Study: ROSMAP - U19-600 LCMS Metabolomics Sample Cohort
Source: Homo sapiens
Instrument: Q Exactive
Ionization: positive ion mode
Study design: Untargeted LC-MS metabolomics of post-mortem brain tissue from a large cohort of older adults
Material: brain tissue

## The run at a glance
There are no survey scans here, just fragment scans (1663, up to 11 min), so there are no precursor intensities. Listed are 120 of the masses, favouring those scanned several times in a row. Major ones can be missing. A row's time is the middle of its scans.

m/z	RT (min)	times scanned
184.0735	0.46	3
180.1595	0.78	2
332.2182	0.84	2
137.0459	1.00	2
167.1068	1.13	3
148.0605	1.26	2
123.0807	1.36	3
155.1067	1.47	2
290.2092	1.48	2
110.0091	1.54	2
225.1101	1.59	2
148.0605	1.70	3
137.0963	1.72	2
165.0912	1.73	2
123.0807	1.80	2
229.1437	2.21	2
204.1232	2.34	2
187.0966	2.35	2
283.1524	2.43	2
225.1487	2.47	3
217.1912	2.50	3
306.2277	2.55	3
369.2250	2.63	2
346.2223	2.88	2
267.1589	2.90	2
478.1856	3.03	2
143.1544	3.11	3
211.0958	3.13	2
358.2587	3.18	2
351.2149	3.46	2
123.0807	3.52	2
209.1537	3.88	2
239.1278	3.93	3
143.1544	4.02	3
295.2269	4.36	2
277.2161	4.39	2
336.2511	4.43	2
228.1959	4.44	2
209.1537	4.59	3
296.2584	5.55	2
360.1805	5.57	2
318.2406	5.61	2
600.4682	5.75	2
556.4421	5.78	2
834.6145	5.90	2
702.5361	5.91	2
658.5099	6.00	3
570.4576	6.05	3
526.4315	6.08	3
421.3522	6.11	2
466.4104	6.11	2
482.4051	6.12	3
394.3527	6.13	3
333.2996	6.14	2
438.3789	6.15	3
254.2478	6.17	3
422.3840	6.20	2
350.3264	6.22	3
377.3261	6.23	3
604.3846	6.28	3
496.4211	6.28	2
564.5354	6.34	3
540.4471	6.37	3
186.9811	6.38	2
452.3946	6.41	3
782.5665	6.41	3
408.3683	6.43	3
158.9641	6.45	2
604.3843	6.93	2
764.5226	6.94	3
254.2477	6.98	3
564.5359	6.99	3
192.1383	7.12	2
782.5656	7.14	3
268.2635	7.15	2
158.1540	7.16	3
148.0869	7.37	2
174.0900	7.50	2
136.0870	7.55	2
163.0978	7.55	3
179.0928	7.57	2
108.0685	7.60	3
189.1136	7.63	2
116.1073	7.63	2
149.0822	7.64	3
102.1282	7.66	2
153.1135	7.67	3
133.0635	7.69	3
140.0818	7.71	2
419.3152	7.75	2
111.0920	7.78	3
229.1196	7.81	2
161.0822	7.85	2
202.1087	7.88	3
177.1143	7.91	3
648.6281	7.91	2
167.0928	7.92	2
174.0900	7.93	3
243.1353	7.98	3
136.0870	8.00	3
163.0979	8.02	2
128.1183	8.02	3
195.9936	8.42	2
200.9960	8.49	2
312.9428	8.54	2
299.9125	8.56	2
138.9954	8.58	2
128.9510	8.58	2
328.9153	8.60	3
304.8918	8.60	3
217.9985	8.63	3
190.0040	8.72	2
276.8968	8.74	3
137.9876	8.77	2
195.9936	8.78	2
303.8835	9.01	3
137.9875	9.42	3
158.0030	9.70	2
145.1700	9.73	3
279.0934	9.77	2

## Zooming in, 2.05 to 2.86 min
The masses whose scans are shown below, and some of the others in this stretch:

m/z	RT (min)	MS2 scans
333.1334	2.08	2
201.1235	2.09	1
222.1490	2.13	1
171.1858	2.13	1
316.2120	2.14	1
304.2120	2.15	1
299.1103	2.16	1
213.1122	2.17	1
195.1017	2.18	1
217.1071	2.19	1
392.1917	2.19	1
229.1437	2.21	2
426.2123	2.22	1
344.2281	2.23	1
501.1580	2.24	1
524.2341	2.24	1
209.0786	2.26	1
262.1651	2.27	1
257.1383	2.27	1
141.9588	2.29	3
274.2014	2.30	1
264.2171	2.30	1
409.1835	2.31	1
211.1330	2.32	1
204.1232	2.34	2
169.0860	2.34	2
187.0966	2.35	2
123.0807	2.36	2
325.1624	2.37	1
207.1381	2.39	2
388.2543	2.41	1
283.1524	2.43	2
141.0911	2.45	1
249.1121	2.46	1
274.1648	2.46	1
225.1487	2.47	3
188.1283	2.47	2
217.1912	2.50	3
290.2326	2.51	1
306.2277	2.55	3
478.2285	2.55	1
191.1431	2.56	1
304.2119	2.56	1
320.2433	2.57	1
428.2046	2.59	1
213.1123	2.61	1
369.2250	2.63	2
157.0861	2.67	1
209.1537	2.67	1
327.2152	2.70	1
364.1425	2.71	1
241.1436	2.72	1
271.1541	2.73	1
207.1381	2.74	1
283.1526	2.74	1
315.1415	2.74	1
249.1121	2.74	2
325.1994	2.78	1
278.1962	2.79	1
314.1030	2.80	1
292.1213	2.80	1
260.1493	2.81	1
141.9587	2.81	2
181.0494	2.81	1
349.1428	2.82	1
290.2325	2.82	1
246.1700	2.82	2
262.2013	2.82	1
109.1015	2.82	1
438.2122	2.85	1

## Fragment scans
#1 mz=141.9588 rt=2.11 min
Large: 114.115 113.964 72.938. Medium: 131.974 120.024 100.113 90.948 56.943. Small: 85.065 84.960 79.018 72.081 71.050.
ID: Reads as inorganic or metal-containing ion. Estimated probability 0.80.

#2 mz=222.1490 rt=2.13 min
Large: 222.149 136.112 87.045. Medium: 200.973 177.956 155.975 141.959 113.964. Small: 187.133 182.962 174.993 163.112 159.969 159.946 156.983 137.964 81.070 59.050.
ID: Tentative composition C13H20NO2+.

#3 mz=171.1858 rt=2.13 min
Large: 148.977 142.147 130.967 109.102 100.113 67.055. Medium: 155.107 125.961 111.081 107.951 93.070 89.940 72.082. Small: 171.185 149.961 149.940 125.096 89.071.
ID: Ion C10H23N2+, likely [M+H]+ of C10H22N2; structure open. Some main peaks are unassigned, so the spectrum may be mixed.

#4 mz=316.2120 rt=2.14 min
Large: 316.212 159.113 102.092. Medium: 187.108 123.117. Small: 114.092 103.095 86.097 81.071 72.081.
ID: Tentative composition C16H30NO5+. This scan alone may not settle the call. Estimated probability 0.75.
Peak formulas, by exact mass: m/z 72.081 C4H10N+; m/z 81.071 C6H9+; m/z 86.097 C5H12N+; m/z 102.092 C5H12NO+; m/z 114.092 C6H12NO+; m/z 123.117 C9H15+; m/z 316.212 C16H30NO5+ precursor

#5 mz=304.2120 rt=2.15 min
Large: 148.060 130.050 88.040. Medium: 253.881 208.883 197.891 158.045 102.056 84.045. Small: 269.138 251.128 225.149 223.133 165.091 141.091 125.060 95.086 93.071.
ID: Tentative composition C15H30NO5+. Estimated probability 0.78.
Peak formulas, by exact mass: m/z 84.045 C4H6NO+; m/z 88.040 C3H6NO2+; m/z 93.071 C7H9+; m/z 95.086 C7H11+; m/z 102.056 C4H8NO2+; m/z 125.060 C7H9O2+; m/z 130.050 C5H8NO3+; m/z 141.091 C8H13O2+; m/z 148.060 C5H10NO4+; m/z 158.045 C6H8NO4+; m/z 165.091 C10H13O2+; m/z 223.133 C13H19O3+; m/z 225.149 C13H21O3+

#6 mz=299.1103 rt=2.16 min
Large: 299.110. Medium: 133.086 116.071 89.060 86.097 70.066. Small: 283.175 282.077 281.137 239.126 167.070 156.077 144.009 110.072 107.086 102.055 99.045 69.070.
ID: Fragments with one fitting formula: 156.077 C6H10N3O2+, 133.086 C6H13O3+, 116.071 C5H10NO2+, 110.072 C5H8N3+, 107.086 C8H11+, 102.055 C4H8NO2+, 99.045 C5H7O2+, 89.060 C4H9O2+, 86.097 C5H12N+, 69.070 C5H9+. Tentative formulas, best first: C10H15N6O5+ 0.09. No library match.

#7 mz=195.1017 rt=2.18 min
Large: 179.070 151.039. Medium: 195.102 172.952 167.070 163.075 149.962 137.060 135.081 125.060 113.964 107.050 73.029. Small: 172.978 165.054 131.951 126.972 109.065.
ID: Ion C11H15O3+, likely [M+H]+ of C11H14O3; structure open. Estimated probability 0.73.
Peak formulas, by exact mass: m/z 73.029 C3H5O2+; m/z 107.050 C7H7O+; m/z 109.065 C7H9O+; m/z 125.060 C7H9O2+; m/z 135.081 C9H11O+; m/z 137.060 C8H9O2+; m/z 151.039 C8H7O3+; m/z 163.075 C10H11O2+; m/z 165.054 C9H9O3+; m/z 167.070 C9H11O3+; m/z 179.070 C10H11O3+; m/z 195.102 C11H15O3+ precursor

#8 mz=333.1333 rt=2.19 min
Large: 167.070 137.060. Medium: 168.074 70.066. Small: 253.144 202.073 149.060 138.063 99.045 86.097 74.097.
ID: Possibly a dimer of the ion at 167.070. Fragments with one fitting formula: 99.045 C5H7O2+, 86.097 C5H12N+, 74.097 C4H12N+. No confident formula. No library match.

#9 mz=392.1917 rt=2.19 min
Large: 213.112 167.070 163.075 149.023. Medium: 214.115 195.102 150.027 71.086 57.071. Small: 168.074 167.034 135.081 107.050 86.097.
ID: [M+NH4]+ of C17H26O9; a weak lead is Dihydrosyringin, COc1cc(CCCO)cc(OC)c1OC1OC(CO)C(O)C(O)C1O or something close to it. Estimated probability 0.52.
Ranked candidates for C17H26O9 [M+NH4]+: Dihydrosyringin, COc1cc(CCCO)cc(OC)c1OC1OC(CO)C(O)C(O)C1O 0.34; none of these 0.66
Peak formulas, by exact mass: m/z 57.071 C4H9+; m/z 71.086 C5H11+; m/z 107.050 C7H7O+; m/z 135.081 C9H11O+; m/z 149.023 C8H5O3+; m/z 163.075 C10H11O2+; m/z 167.034 C8H7O4+; m/z 167.070 C9H11O3+; m/z 195.102 C11H15O3+; m/z 213.112 C11H17O4+

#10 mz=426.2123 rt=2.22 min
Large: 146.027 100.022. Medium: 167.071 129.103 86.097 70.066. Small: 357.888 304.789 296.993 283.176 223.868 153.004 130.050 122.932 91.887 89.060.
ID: Tentative composition C21H32NO8+. This scan alone may not settle the call. Some main peaks are unassigned, so the spectrum may be mixed.

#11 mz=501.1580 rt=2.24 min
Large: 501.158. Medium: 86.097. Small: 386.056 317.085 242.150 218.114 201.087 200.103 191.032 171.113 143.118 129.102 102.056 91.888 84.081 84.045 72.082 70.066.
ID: Fragments with one fitting formula: 143.118 C7H15N2O+, 129.102 C6H13N2O+, 102.056 C4H8NO2+, 86.097 C5H12N+, 84.081 C5H10N+, 84.045 C4H6NO+. No confident formula. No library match.

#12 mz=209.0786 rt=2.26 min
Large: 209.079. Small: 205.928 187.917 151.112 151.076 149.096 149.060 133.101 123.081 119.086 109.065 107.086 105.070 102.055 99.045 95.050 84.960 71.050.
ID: Fragments with one fitting formula: 123.081 C8H11O+, 109.065 C7H9O+, 107.086 C8H11+, 102.055 C4H8NO2+, 99.045 C5H7O2+, 95.050 C6H7O+. No confident formula. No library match.

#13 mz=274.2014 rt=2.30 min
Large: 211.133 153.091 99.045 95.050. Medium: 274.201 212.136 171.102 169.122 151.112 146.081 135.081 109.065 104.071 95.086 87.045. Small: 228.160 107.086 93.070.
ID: Tentative composition C14H28NO4+. Estimated probability 0.72.
Peak formulas, by exact mass: m/z 87.045 C4H7O2+; m/z 93.070 C7H9+; m/z 95.050 C6H7O+; m/z 95.086 C7H11+; m/z 99.045 C5H7O2+; m/z 107.086 C8H11+; m/z 109.065 C7H9O+; m/z 135.081 C9H11O+; m/z 169.122 C10H17O2+; m/z 171.102 C9H15O3+; m/z 211.133 C12H19O3+; m/z 228.160 C12H22NO3+; m/z 274.201 C14H28NO4+ precursor

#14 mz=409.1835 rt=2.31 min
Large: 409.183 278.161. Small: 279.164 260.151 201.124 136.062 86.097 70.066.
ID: Composition C19H30NaO8+; not identified further. Another ion of the same compound would help confirm this.

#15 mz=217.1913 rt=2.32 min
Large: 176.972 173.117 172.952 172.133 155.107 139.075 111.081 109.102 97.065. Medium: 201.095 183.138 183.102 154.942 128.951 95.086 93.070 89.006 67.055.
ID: Tentative composition C11H25N2O2+. Some main peaks are unassigned, so the spectrum may be mixed.

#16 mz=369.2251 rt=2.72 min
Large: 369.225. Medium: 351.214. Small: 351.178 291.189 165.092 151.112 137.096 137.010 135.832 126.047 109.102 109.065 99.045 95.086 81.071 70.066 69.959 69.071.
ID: Fragments with one fitting formula: 165.092 C10H13O2+, 151.112 C10H15O+, 137.096 C9H13O+, 109.102 C8H13+, 109.065 C7H9O+, 99.045 C5H7O2+, 95.086 C7H11+, 81.071 C6H9+, 70.066 C4H8N+. No confident formula. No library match.

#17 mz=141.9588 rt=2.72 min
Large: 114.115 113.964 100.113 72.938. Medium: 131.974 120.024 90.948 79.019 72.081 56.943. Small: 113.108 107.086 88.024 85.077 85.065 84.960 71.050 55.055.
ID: Reads as inorganic or metal-containing ion. Estimated probability 0.80.

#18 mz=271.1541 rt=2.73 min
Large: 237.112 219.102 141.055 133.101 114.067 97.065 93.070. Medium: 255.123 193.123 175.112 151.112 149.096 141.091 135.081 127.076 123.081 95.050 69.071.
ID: Ion C14H23O5+, likely [M+H]+ of C14H22O5; structure open. Estimated probability 0.88.
Peak formulas, by exact mass: m/z 69.071 C5H9+; m/z 93.070 C7H9+; m/z 95.050 C6H7O+; m/z 97.065 C6H9O+; m/z 123.081 C8H11O+; m/z 127.076 C7H11O2+; m/z 133.101 C10H13+; m/z 135.081 C9H11O+; m/z 141.055 C7H9O3+; m/z 141.091 C8H13O2+; m/z 149.096 C10H13O+; m/z 151.112 C10H15O+; m/z 175.112 C12H15O+; m/z 193.123 C12H17O2+; m/z 219.102 C13H15O3+; m/z 237.112 C13H17O4+; m/z 255.123 C13H19O5+

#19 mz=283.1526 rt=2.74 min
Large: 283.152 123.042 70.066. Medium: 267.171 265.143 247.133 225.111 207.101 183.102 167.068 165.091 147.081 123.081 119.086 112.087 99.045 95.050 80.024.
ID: Losses from the precursor: H2O to 265.143, 2 H2O to 247.133. Fragments with one fitting formula: 147.081 C10H11O+, 123.081 C8H11O+, 119.086 C9H11+, 112.087 C5H10N3+, 99.045 C5H7O2+, 95.050 C6H7O+. No confident formula. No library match.

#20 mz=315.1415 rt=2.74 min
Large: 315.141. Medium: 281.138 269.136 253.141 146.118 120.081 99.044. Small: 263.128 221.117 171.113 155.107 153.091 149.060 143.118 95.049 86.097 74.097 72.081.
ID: Losses from the precursor: CH2O2 to 269.136. Tentative formulas, best first: C11H19N6O5+ 0.60. The first would be C11H18N6O5 as [M+H]+. Assuming C11H19N6O5+: fragments: 269.136 C10H17N6O3+, 253.141 C10H17N6O2+, 171.113 C8H15N2O2+, 146.118 C7H16NO2+, 143.118 C7H15N2O+, 120.081 C8H10N+, 99.044 C5H7O2+, 95.049 C6H7O+, 86.097 C5H12N+, 74.097 C4H12N+, 72.081 C4H10N+. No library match.

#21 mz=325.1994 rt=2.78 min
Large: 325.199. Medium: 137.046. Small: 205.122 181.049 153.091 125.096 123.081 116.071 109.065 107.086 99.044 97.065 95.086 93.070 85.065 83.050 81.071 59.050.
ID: Fragments with one fitting formula: 137.046 C5H5N4O+, 125.096 C8H13O+, 123.081 C8H11O+, 116.071 C5H10NO2+, 109.065 C7H9O+, 107.086 C8H11+, 99.044 C5H7O2+, 97.065 C6H9O+, 95.086 C7H11+, 93.070 C7H9+, 85.065 C5H9O+, 83.050 C5H7O+, 81.071 C6H9+. No confident formula. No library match.

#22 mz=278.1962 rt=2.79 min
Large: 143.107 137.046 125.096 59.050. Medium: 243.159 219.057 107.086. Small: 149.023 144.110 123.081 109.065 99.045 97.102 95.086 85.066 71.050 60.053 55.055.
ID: Ion C13H28NO5+, likely [M+NH4]+ of C13H24O5; structure open. Estimated probability 0.85.
Peak formulas, by exact mass: m/z 55.055 C4H7+; m/z 59.050 C3H7O+; m/z 71.050 C4H7O+; m/z 85.066 C5H9O+; m/z 95.086 C7H11+; m/z 97.102 C7H13+; m/z 99.045 C5H7O2+; m/z 107.086 C8H11+; m/z 109.065 C7H9O+; m/z 123.081 C8H11O+; m/z 125.096 C8H13O+; m/z 143.107 C8H15O2+; m/z 243.159 C13H23O4+

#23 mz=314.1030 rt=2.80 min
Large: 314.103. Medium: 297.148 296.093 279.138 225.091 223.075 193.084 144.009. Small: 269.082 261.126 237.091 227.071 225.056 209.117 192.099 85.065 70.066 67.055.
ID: Ion C12H21NNaO5S+, likely [M+Na]+ of C12H21NO5S; structure open. Estimated probability 0.90. Class: Carboxylic acids and derivatives. This scan alone may not settle the call.
Peak formulas, by exact mass: m/z 67.055 C5H7+; m/z 70.066 C4H8N+; m/z 85.065 C5H9O+; m/z 192.099 C9H15NNaO2+; m/z 193.084 C9H14NaO3+; m/z 209.117 C12H17O3+; m/z 225.056 C9H14NaO3S+; m/z 227.071 C9H16NaO3S+; m/z 269.082 C11H18NaO4S+; m/z 296.093 C12H19NNaO4S+; m/z 314.103 C12H21NNaO5S+ precursor

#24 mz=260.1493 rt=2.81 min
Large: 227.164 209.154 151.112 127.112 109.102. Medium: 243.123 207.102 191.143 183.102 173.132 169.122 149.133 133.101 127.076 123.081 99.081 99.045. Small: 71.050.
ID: Ion C12H22NO5+, likely [M+NH4]+ of C12H18O5; structure open. Estimated probability 0.97.
Peak formulas, by exact mass: m/z 71.050 C4H7O+; m/z 99.045 C5H7O2+; m/z 99.081 C6H11O+; m/z 109.102 C8H13+; m/z 123.081 C8H11O+; m/z 127.076 C7H11O2+; m/z 127.112 C8H15O+; m/z 133.101 C10H13+; m/z 149.133 C11H17+; m/z 151.112 C10H15O+; m/z 169.122 C10H17O2+; m/z 183.102 C10H15O3+; m/z 207.102 C12H15O3+; m/z 243.123 C12H19O5+

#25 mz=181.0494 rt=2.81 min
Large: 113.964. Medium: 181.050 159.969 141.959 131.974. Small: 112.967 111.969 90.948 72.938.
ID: Composition C9H9O4+; not identified further. This scan alone may not settle the call. Some main peaks are unassigned, so the spectrum may be mixed.

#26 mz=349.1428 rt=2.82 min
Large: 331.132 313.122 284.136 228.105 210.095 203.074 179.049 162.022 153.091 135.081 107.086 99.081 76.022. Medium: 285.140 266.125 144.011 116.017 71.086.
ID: Ion C14H25N2O6S+, likely [M+H]+ of C14H24N2O6S; structure open. Estimated probability 0.88. Class: Carboxylic acids and derivatives.
Ranked candidates for C14H24N2O6S [M+H]+: CCCCCC(=O)C(CC(=O)O)SCC(N)C(=O)NCC(=O)O (in silico) 0.10; none of these 0.90
Peak formulas, by exact mass: m/z 71.086 C5H11+; m/z 76.022 C2H6NS+; m/z 99.081 C6H11O+; m/z 107.086 C8H11+; m/z 116.017 C4H6NOS+; m/z 135.081 C9H11O+; m/z 144.011 C5H6NO2S+; m/z 153.091 C9H13O2+; m/z 162.022 C5H8NO3S+; m/z 179.049 C5H11N2O3S+; m/z 203.074 C9H15O3S+; m/z 210.095 C11H16NOS+; m/z 228.105 C11H18NO2S+; m/z 313.122 C14H21N2O4S+; m/z 331.132 C14H23N2O5S+

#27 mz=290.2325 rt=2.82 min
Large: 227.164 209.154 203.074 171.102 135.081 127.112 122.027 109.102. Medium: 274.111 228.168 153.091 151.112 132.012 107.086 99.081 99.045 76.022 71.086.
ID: Ion C15H32NO4+, likely [M+NH4]+ of C15H28O4; structure open. Estimated probability 0.83.
Peak formulas, by exact mass: m/z 71.086 C5H11+; m/z 99.045 C5H7O2+; m/z 99.081 C6H11O+; m/z 107.086 C8H11+; m/z 109.102 C8H13+; m/z 127.112 C8H15O+; m/z 135.081 C9H11O+; m/z 151.112 C10H15O+; m/z 153.091 C9H13O2+; m/z 209.154 C13H21O2+; m/z 227.164 C13H23O3+

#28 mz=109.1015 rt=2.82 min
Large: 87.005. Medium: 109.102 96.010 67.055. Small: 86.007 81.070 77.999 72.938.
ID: Composition C8H13+; not identified further. This scan alone may not settle the call. Some main peaks are unassigned, so the spectrum may be mixed.

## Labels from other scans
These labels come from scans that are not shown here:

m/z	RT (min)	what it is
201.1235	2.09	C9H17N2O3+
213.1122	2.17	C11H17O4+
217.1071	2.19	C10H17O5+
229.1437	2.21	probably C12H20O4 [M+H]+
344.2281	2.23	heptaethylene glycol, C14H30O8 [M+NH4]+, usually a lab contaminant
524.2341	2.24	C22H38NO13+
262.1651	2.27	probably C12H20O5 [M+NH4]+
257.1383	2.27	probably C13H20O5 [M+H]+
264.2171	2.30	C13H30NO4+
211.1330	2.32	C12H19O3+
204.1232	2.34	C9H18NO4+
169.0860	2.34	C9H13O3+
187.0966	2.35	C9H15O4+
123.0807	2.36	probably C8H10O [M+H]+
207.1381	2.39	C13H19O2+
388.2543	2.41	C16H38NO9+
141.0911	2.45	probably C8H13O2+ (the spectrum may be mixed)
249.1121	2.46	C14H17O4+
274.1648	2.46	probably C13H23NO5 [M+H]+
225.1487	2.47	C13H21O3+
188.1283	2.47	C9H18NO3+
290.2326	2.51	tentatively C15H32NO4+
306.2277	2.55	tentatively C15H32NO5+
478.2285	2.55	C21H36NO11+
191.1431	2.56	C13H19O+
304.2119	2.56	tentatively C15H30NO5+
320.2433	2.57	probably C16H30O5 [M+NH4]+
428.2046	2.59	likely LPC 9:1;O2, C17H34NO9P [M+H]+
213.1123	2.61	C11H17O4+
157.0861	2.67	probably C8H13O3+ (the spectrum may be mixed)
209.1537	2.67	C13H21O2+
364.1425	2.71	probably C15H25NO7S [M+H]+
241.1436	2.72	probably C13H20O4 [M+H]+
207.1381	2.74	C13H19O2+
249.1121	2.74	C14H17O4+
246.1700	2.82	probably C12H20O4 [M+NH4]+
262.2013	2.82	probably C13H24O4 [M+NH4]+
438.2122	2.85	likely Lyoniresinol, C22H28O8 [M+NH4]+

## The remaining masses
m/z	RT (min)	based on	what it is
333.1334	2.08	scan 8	unlabelled
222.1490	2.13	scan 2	tentatively C13H20NO2+
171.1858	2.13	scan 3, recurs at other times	probably C10H22N2 [M+H]+ (the spectrum may be mixed) (perhaps background, or a peak's tail)
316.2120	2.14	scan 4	tentatively C16H30NO5+
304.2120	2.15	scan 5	tentatively C15H30NO5+
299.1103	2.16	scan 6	unlabelled
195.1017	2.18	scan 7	probably C11H14O3 [M+H]+
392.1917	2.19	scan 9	tentatively Dihydrosyringin or an isomer, C17H26O9 [M+NH4]+
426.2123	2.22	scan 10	tentatively C21H32NO8+ (the spectrum may be mixed)
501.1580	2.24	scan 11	unlabelled
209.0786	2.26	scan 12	unlabelled
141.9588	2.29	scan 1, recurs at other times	probably an inorganic or metal-containing ion (perhaps background, or a peak's tail)
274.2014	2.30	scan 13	tentatively C14H28NO4+
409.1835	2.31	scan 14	probably C19H30NaO8+
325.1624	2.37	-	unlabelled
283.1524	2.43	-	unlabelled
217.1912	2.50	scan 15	tentatively C11H25N2O2+ (the spectrum may be mixed)
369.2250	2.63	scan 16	unlabelled
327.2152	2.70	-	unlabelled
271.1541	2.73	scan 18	probably C14H22O5 [M+H]+
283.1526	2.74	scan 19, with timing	probably [M+Na]+ of the molecule that gives 278.1962 (C13H24O5)
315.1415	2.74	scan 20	unlabelled
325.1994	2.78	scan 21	unlabelled
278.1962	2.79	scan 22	probably C13H24O5 [M+NH4]+
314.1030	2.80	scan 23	probably C12H21NO5S [M+Na]+
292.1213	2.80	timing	probably [M+H]+ of the molecule that gives 314.1030 (C12H21NO5S)
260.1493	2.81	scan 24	probably C12H18O5 [M+NH4]+
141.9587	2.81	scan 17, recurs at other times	probably an inorganic or metal-containing ion (perhaps background, or a peak's tail)
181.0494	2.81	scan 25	probably C9H9O4+ (the spectrum may be mixed)
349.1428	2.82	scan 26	probably C14H24N2O6S [M+H]+
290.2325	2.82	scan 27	probably C15H28O4 [M+NH4]+
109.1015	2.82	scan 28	probably C8H13+ (the spectrum may be mixed)

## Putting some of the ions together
- At 2.79 min, 2 masses probably come from one molecule, C13H24O5: 278.1962 [M+NH4]+ and 283.1526 [M+Na]+.
- At 2.80 min, 2 masses probably come from one molecule, C12H21NO5S: 314.1030 [M+Na]+ and 292.1213 [M+H]+.